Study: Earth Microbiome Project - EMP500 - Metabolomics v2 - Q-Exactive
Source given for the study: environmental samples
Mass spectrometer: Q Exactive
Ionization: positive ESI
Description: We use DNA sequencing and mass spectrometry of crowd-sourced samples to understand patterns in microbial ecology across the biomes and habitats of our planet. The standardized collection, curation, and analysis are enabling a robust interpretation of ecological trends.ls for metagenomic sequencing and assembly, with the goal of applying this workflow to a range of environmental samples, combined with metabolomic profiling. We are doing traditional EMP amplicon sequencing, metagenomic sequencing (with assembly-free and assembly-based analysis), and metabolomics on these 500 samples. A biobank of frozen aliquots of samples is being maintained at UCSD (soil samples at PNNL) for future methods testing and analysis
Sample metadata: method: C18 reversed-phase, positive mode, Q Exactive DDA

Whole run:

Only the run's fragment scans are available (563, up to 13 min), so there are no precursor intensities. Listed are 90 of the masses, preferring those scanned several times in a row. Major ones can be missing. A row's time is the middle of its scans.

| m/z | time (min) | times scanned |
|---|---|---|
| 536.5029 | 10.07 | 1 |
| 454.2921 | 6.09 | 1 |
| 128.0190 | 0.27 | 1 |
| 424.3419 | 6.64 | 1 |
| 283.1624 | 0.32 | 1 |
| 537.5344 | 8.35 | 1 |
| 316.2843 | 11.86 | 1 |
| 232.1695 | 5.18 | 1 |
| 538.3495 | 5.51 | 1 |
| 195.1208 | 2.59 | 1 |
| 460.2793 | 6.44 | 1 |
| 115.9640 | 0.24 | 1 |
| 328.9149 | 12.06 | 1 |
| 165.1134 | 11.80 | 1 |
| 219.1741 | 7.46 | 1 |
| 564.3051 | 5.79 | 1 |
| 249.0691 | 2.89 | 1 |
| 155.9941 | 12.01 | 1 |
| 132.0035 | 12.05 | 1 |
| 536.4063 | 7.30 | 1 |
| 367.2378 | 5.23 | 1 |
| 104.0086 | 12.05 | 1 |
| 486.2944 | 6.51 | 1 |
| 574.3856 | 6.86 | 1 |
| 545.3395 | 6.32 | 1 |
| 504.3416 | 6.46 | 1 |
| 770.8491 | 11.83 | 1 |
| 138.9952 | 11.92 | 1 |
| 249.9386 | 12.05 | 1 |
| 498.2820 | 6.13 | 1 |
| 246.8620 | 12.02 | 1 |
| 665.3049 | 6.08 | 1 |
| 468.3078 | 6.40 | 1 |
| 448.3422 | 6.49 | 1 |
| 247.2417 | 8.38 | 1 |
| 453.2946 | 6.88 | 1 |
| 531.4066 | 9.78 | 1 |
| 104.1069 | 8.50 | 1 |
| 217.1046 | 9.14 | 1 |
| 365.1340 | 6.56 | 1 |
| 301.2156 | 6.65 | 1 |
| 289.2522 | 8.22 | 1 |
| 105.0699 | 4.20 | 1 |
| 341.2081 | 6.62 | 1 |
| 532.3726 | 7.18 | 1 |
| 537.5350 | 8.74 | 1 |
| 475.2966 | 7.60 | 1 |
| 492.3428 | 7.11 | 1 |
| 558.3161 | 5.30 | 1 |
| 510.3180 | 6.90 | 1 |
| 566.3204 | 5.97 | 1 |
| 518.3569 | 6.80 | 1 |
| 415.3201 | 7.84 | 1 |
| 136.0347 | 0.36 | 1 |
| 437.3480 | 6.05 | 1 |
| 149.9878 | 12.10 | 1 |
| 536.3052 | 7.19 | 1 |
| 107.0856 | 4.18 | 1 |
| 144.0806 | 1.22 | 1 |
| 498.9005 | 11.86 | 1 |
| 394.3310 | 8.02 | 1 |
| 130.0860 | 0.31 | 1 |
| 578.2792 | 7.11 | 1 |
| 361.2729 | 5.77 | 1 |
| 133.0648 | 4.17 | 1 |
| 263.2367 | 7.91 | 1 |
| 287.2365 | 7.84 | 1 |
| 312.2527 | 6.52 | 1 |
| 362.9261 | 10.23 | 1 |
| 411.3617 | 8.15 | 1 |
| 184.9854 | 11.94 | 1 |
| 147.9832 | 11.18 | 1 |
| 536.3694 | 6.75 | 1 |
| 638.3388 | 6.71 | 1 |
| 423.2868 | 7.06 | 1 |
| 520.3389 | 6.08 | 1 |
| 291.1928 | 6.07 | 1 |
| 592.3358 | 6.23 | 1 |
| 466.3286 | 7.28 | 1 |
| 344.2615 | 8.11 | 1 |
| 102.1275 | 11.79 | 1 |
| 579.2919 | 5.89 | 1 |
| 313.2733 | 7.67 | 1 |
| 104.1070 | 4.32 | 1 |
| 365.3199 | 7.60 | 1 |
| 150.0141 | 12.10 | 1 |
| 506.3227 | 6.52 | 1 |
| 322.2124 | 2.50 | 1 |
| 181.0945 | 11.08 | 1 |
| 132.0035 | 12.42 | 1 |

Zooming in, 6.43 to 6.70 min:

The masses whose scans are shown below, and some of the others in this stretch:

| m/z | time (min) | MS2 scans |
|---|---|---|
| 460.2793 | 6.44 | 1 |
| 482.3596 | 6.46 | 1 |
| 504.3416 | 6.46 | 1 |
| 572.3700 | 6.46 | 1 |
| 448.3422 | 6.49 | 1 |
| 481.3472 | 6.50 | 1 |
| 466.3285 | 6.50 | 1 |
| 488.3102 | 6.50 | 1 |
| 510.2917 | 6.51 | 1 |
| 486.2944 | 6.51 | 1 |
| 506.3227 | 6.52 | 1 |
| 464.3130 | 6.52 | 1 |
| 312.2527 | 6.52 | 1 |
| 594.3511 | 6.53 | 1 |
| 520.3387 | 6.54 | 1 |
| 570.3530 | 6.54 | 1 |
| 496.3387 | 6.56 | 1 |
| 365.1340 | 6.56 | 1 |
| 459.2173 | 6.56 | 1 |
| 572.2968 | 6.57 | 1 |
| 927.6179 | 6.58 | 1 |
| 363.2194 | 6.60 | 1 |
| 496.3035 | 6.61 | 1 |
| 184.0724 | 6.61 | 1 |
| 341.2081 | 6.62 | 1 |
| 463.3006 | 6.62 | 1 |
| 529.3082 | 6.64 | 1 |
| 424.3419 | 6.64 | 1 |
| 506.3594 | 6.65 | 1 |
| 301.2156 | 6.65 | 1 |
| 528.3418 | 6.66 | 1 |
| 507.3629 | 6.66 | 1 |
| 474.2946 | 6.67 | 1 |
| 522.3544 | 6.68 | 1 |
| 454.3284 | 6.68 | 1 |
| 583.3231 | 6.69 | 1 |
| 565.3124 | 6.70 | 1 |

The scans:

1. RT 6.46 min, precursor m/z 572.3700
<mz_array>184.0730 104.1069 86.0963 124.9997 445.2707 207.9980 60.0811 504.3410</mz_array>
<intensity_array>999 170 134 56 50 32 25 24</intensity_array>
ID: Fragments are those of a lysophosphatidylcholine. Mass fits LPC 22:4, C30H54NO7P, as [M+H]+.
Assigned peaks:
445.2707 C23H42O6P+
184.0730 C5H15NO4P+
124.9997 C2H6O4P+
104.1069 C5H14NO+
86.0963 C5H12N+

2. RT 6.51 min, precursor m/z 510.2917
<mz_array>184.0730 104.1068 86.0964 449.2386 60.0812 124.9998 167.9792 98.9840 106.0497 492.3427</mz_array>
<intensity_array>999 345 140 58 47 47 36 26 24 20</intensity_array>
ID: Fragments with one fitting formula: 104.1068 C5H14NO+, 86.0964 C5H12N+. Formula: undetermined. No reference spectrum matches.

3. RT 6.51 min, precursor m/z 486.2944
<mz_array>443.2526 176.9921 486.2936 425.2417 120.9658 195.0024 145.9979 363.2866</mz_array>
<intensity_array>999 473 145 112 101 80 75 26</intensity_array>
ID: [M+Na]+ of LPE O-18:2, C23H46NO6P.
Assigned peaks:
486.2936 C23H46NNaO6P+ (precursor)
443.2526 C21H41NaO6P+
425.2417 C21H39NaO5P+
195.0024 C3H9NaO6P+
176.9921 C3H7NaO5P+
145.9979 C2H6NNaO3P+

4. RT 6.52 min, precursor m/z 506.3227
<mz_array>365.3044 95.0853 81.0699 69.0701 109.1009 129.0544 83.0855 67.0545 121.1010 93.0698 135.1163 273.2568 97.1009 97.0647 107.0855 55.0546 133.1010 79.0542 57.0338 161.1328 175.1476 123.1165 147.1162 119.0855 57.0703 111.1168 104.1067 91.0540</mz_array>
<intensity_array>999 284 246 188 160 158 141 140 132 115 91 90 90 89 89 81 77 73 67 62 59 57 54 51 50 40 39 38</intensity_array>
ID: [M+H]+ of LPE 20:2, C25H48NO7P (rule-based lipid annotation).
Assigned peaks:
365.3044 C23H41O3+
273.2568 C20H33+
175.1476 C13H19+
161.1328 C12H17+
147.1162 C11H15+
135.1163 C10H15+
133.1010 C10H13+
129.0544 C6H9O3+
123.1165 C9H15+
121.1010 C9H13+
119.0855 C9H11+
111.1168 C8H15+
109.1009 C8H13+
107.0855 C8H11+
97.1009 C7H13+
97.0647 C6H9O+
95.0853 C7H11+
93.0698 C7H9+
83.0855 C6H11+
81.0699 C6H9+
79.0542 C6H7+
69.0701 C5H9+
67.0545 C5H7+
57.0703 C4H9+
57.0338 C3H5O+
55.0546 C4H7+

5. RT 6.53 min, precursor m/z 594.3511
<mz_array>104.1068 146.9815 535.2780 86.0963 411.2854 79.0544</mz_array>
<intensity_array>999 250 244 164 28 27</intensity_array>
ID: Elutes with scan 1, and the two masses fit one molecule, C30H54NO7P, as [M+H]+ there and [M+Na]+ here. Tentatively the lipid LPC 22:4 (C30H54NO7P, [M+Na]+).
Assigned peaks:
535.2780 C27H45NaO7P+
146.9815 C2H5NaO4P+
104.1068 C5H14NO+
86.0963 C5H12N+

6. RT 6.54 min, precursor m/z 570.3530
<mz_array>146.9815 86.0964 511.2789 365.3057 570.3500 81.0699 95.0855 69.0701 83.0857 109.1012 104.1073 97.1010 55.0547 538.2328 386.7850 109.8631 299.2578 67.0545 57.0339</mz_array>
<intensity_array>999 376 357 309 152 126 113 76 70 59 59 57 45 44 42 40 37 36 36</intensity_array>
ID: Likely formula C28H54NO7P ([M+Na]+, ion C28H54NNaO7P+). Class: Glycerophospholipids.
Assigned peaks:
570.3500 C28H54NNaO7P+ (precursor)
511.2789 C25H45NaO7P+
146.9815 C2H5NaO4P+
109.1012 C8H13+
104.1073 C5H14NO+
97.1010 C7H13+
95.0855 C7H11+
86.0964 C5H12N+
83.0857 C6H11+
81.0699 C6H9+
69.0701 C5H9+
55.0547 C4H7+

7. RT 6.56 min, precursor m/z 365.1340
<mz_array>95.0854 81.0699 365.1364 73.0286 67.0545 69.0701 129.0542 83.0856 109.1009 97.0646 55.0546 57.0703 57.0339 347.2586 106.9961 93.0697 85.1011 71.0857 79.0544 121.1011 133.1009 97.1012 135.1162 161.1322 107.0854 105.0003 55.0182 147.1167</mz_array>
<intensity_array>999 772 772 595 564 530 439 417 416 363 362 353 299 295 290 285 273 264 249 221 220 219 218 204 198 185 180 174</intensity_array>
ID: Likely formula C20H22O5 ([M+Na]+, ion C20H22NaO5+).
Assigned peaks:
365.1364 C20H22NaO5+ (precursor)
161.1322 C12H17+
147.1167 C11H15+
135.1162 C10H15+
133.1009 C10H13+
129.0542 C6H9O3+
121.1011 C9H13+
109.1009 C8H13+
107.0854 C8H11+
97.1012 C7H13+
97.0646 C6H9O+
95.0854 C7H11+
93.0697 C7H9+
85.1011 C6H13+
83.0856 C6H11+
81.0699 C6H9+
79.0544 C6H7+
73.0286 C3H5O2+
71.0857 C5H11+
69.0701 C5H9+
67.0545 C5H7+
57.0703 C4H9+
57.0339 C3H5O+
55.0546 C4H7+
55.0182 C3H3O+

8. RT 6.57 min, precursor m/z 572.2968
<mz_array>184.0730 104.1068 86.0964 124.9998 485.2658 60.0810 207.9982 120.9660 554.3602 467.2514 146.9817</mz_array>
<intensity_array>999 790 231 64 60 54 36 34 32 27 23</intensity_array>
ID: Fragments with one fitting formula: 104.1068 C5H14NO+, 86.0964 C5H12N+, 60.0810 C3H10N+. Formula: undetermined. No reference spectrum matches.

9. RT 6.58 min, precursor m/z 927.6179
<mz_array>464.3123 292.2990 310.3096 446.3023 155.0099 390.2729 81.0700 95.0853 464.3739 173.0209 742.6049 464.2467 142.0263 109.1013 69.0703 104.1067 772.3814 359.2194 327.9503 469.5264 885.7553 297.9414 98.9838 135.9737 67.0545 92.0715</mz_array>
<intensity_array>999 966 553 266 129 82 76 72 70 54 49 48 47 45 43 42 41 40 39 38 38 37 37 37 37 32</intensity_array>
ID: Elutes with scan 3, and together they fit one molecule, C23H46NO6P, as [M+Na]+ there and [2M+H]+ here. That would make the ion C46H93N2O12P2+.
Assigned peaks:
464.3739 C28H50NO4+
464.3123 C23H47NO6P+
464.2467 C25H40NO3P2+
446.3023 C23H45NO5P+
359.2194 C15H36O7P+
310.3096 C20H40NO+
292.2990 C20H38N+
173.0209 C3H10O6P+
155.0099 C3H8O5P+
142.0263 C2H9NO4P+
109.1013 C8H13+
104.1067 C5H14NO+
95.0853 C7H11+
81.0700 C6H9+
69.0703 C5H9+

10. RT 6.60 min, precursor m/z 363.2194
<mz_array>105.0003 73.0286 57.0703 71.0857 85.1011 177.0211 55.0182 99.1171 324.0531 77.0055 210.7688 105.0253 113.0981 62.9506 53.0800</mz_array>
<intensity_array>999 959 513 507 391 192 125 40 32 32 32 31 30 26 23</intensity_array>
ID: Tentative composition C18H35O5S+.
Assigned peaks:
177.0211 C6H9O4S+
105.0003 C3H5O2S+
99.1171 C7H15+
85.1011 C6H13+
73.0286 C3H5O2+
71.0857 C5H11+
57.0703 C4H9+
55.0182 C3H3O+
Structure candidates for C18H34O5S [M+H]+, most likely first:
CCCCCCCCCCCCOC(=O)CCS(=O)CCC(=O)O (in silico): 0.17
something else: 0.83

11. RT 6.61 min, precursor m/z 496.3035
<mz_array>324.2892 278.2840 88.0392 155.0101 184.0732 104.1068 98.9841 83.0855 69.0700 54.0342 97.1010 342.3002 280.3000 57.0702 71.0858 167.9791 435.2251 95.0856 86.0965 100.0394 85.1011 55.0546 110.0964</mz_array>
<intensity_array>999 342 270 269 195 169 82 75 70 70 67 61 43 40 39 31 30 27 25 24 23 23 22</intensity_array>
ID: Likely formula C23H46NO8P ([M+H]+, ion C23H47NO8P+). Class: Glycerophospholipids.
Assigned peaks:
342.3002 C20H40NO3+
324.2892 C20H38NO2+
280.3000 C19H38N+
278.2840 C19H36N+
184.0732 C5H15NO4P+
155.0101 C3H8O5P+
104.1068 C5H14NO+
98.9841 H4O4P+
97.1010 C7H13+
88.0392 C3H6NO2+
83.0855 C6H11+
69.0700 C5H9+
54.0342 C3H4N+

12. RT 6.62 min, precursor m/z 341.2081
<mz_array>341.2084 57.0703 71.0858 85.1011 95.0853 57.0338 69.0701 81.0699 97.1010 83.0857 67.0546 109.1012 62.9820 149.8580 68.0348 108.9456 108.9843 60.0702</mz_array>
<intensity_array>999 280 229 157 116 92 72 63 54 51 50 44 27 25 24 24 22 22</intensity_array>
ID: Tentative composition C20H30NaO3+. Another ion of the same compound would help confirm this.
Assigned peaks:
341.2084 C20H30NaO3+ (precursor)
109.1012 C8H13+
97.1010 C7H13+
95.0853 C7H11+
85.1011 C6H13+
83.0857 C6H11+
81.0699 C6H9+
71.0858 C5H11+
69.0701 C5H9+
67.0546 C5H7+
57.0703 C4H9+
57.0338 C3H5O+

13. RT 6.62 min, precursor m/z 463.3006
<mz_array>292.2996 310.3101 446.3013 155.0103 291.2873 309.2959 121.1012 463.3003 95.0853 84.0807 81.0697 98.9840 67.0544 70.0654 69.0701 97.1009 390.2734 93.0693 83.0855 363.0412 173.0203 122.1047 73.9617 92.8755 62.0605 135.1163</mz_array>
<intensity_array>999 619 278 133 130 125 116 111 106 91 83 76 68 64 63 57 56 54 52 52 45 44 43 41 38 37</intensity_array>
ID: Fragments with one fitting formula: 121.1012 C9H13+, 97.1009 C7H13+, 95.0853 C7H11+, 93.0693 C7H9+, 84.0807 C5H10N+, 83.0855 C6H11+, 81.0697 C6H9+, 70.0654 C4H8N+, 69.0701 C5H9+, 67.0544 C5H7+. Candidate ion formulas, none certain: C22H43N2O8+ 0.30. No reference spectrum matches.

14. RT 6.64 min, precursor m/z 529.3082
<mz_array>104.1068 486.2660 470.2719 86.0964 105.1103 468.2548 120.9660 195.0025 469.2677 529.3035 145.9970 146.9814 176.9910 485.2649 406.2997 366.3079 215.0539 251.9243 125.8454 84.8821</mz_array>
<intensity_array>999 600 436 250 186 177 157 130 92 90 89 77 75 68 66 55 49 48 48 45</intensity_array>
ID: Tentative composition C25H48NNaO7P+. The selected precursor is its M+1 isotope peak.

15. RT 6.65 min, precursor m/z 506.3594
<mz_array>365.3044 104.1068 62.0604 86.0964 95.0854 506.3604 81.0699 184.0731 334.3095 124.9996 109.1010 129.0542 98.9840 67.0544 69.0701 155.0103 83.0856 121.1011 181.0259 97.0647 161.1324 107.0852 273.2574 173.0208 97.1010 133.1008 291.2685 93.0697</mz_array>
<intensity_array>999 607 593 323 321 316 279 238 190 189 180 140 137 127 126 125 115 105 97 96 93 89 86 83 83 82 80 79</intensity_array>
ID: Likely the lipid LPC O-18:2 (C26H52NO6P, [M+H]+). This scan alone may not settle the call.
Assigned peaks:
506.3604 C26H53NO6P+ (precursor)
365.3044 C23H41O3+
334.3095 C22H40NO+
291.2685 C20H35O+
273.2574 C20H33+
184.0731 C5H15NO4P+
181.0259 C5H10O5P+
173.0208 C3H10O6P+
161.1324 C12H17+
155.0103 C3H8O5P+
133.1008 C10H13+
129.0542 C6H9O3+
124.9996 C2H6O4P+
121.1011 C9H13+
109.1010 C8H13+
107.0852 C8H11+
104.1068 C5H14NO+
98.9840 H4O4P+
97.1010 C7H13+
97.0647 C6H9O+
95.0854 C7H11+
93.0697 C7H9+
86.0964 C5H12N+
83.0856 C6H11+
81.0699 C6H9+
69.0701 C5H9+
67.0544 C5H7+
62.0604 C2H8NO+

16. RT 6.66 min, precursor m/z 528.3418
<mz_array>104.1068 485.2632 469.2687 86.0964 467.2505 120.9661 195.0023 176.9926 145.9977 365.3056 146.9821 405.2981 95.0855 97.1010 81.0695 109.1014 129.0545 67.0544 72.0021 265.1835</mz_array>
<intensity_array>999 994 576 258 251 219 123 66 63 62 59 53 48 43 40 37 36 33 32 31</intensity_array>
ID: Appears at about the same time as scan 15, and together they fit one molecule, C26H52NO6P, as [M+H]+ there and [M+Na]+ here. Likely the lipid LPC O-18:2 (C26H52NO6P, [M+Na]+). Another ion of the same compound would help confirm this.
Assigned peaks:
469.2687 C23H43NaO6P+
195.0023 C3H9NaO6P+
176.9926 C3H7NaO5P+
146.9821 C2H5NaO4P+
145.9977 C2H6NNaO3P+
104.1068 C5H14NO+
97.1010 C7H13+
95.0855 C7H11+
86.0964 C5H12N+
81.0695 C6H9+

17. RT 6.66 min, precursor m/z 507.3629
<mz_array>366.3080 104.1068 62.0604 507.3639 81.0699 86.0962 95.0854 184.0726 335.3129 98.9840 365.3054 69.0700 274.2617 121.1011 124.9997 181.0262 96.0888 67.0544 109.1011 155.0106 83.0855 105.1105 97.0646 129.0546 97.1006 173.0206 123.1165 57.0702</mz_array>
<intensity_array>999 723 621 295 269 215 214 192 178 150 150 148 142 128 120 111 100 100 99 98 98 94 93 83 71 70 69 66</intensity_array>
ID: Fragments with one fitting formula: 129.0546 C6H9O3+, 123.1165 C9H15+, 121.1011 C9H13+, 109.1011 C8H13+, 104.1068 C5H14NO+, 97.1006 C7H13+, 97.0646 C6H9O+, 95.0854 C7H11+, 86.0962 C5H12N+, 83.0855 C6H11+, 81.0699 C6H9+, 69.0700 C5H9+, 67.0544 C5H7+, 62.0604 C2H8NO+, 57.0702 C4H9+. Formula: undetermined. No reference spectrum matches.

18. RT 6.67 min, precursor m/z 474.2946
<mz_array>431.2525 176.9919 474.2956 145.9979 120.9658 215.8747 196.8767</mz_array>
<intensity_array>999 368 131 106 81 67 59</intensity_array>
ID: Tentatively the lipid LPE O-17:1 (C22H46NO6P, [M+Na]+).
Assigned peaks:
474.2956 C22H46NNaO6P+ (precursor)
431.2525 C20H41NaO6P+
176.9919 C3H7NaO5P+
145.9979 C2H6NNaO3P+

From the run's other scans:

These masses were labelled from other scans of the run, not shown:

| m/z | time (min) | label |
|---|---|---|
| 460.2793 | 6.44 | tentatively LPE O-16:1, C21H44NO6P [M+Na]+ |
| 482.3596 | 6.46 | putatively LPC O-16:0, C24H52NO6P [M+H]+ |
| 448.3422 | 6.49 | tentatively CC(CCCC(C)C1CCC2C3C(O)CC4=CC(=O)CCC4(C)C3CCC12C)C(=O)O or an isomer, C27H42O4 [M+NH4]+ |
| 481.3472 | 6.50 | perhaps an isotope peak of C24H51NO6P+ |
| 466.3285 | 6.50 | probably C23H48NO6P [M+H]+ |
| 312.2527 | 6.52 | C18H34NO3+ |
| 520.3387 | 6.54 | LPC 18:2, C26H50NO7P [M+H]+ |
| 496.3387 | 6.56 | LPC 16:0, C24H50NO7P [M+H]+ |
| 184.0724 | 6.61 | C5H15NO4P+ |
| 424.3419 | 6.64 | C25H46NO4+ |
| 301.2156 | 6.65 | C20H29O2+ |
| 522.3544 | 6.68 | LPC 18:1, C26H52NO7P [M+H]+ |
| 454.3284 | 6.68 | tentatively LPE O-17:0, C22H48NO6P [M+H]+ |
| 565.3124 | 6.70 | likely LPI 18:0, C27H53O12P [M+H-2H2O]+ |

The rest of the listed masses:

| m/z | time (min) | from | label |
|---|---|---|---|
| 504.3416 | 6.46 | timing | probably [M+Na]+ of the molecule that gives 482.3596 (putatively LPC O-16:0) |
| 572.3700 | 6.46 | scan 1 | LPC 22:4, C30H54NO7P [M+H]+ |
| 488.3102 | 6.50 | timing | probably [M+Na]+ of the molecule that gives 466.3285 (C23H48NO6P) |
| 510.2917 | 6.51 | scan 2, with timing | probably [M+2Na-H]+ of the molecule that gives 466.3285 (C23H48NO6P) |
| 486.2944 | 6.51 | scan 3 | LPE O-18:2, C23H46NO6P [M+Na]+ |
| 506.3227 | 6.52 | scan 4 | LPE 20:2, C25H48NO7P [M+H]+ |
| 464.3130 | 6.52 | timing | probably [M+H]+ of the molecule that gives 486.2944 (LPE O-18:2) |
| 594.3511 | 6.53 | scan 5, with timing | probably [M+Na]+ of the molecule that gives 572.3700 (LPC 22:4) |
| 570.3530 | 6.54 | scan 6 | probably C28H54NO7P [M+Na]+ |
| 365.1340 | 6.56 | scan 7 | probably C20H22O5 [M+Na]+ |
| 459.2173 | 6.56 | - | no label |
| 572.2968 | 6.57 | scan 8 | no label |
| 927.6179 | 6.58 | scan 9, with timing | probably [2M+H]+ of the molecule that gives 486.2944 (LPE O-18:2) |
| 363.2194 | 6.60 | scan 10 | tentatively C18H35O5S+ |
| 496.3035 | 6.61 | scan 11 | probably C23H46NO8P [M+H]+ |
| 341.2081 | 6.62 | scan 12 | tentatively C20H30NaO3+ |
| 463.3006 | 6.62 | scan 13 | no label |
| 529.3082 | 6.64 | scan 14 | perhaps an isotope peak of C25H48NNaO7P+ |
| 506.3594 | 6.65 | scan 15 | likely LPC O-18:2, C26H52NO6P [M+H]+ |
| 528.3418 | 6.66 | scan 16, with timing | probably [M+Na]+ of the molecule that gives 506.3594 (likely LPC O-18:2) |
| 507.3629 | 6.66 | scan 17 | no label |
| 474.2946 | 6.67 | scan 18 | tentatively LPE O-17:1, C22H46NO6P [M+Na]+ |
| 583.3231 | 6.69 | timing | probably [M+H-H2O]+ of the molecule that gives 565.3124 (likely LPI 18:0) |

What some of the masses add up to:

- At 6.46 min, 2 masses probably come from one molecule, putatively LPC O-16:0 (C24H52NO6P): 482.3596 [M+H]+ and 504.3416 [M+Na]+.
- At 6.46 min, 2 masses probably come from one molecule, LPC 22:4 (C30H54NO7P): 572.3700 [M+H]+ and 594.3511 [M+Na]+.
- At 6.50 min, 3 masses probably come from one molecule, C23H48NO6P: 466.3285 [M+H]+, 488.3102 [M+Na]+ and 510.2917 [M+2Na-H]+.
- At 6.51 min, 3 masses probably come from one molecule, LPE O-18:2 (C23H46NO6P): 486.2944 [M+Na]+, 464.3130 [M+H]+ and 927.6179 [2M+H]+.
- At 6.65 min, 2 masses probably come from one molecule, likely LPC O-18:2 (C26H52NO6P): 506.3594 [M+H]+ and 528.3418 [M+Na]+.
- At 6.70 min, 2 masses probably come from one molecule, likely LPI 18:0 (C27H53O12P): 565.3124 [M+H-2H2O]+ and 583.3231 [M+H-H2O]+.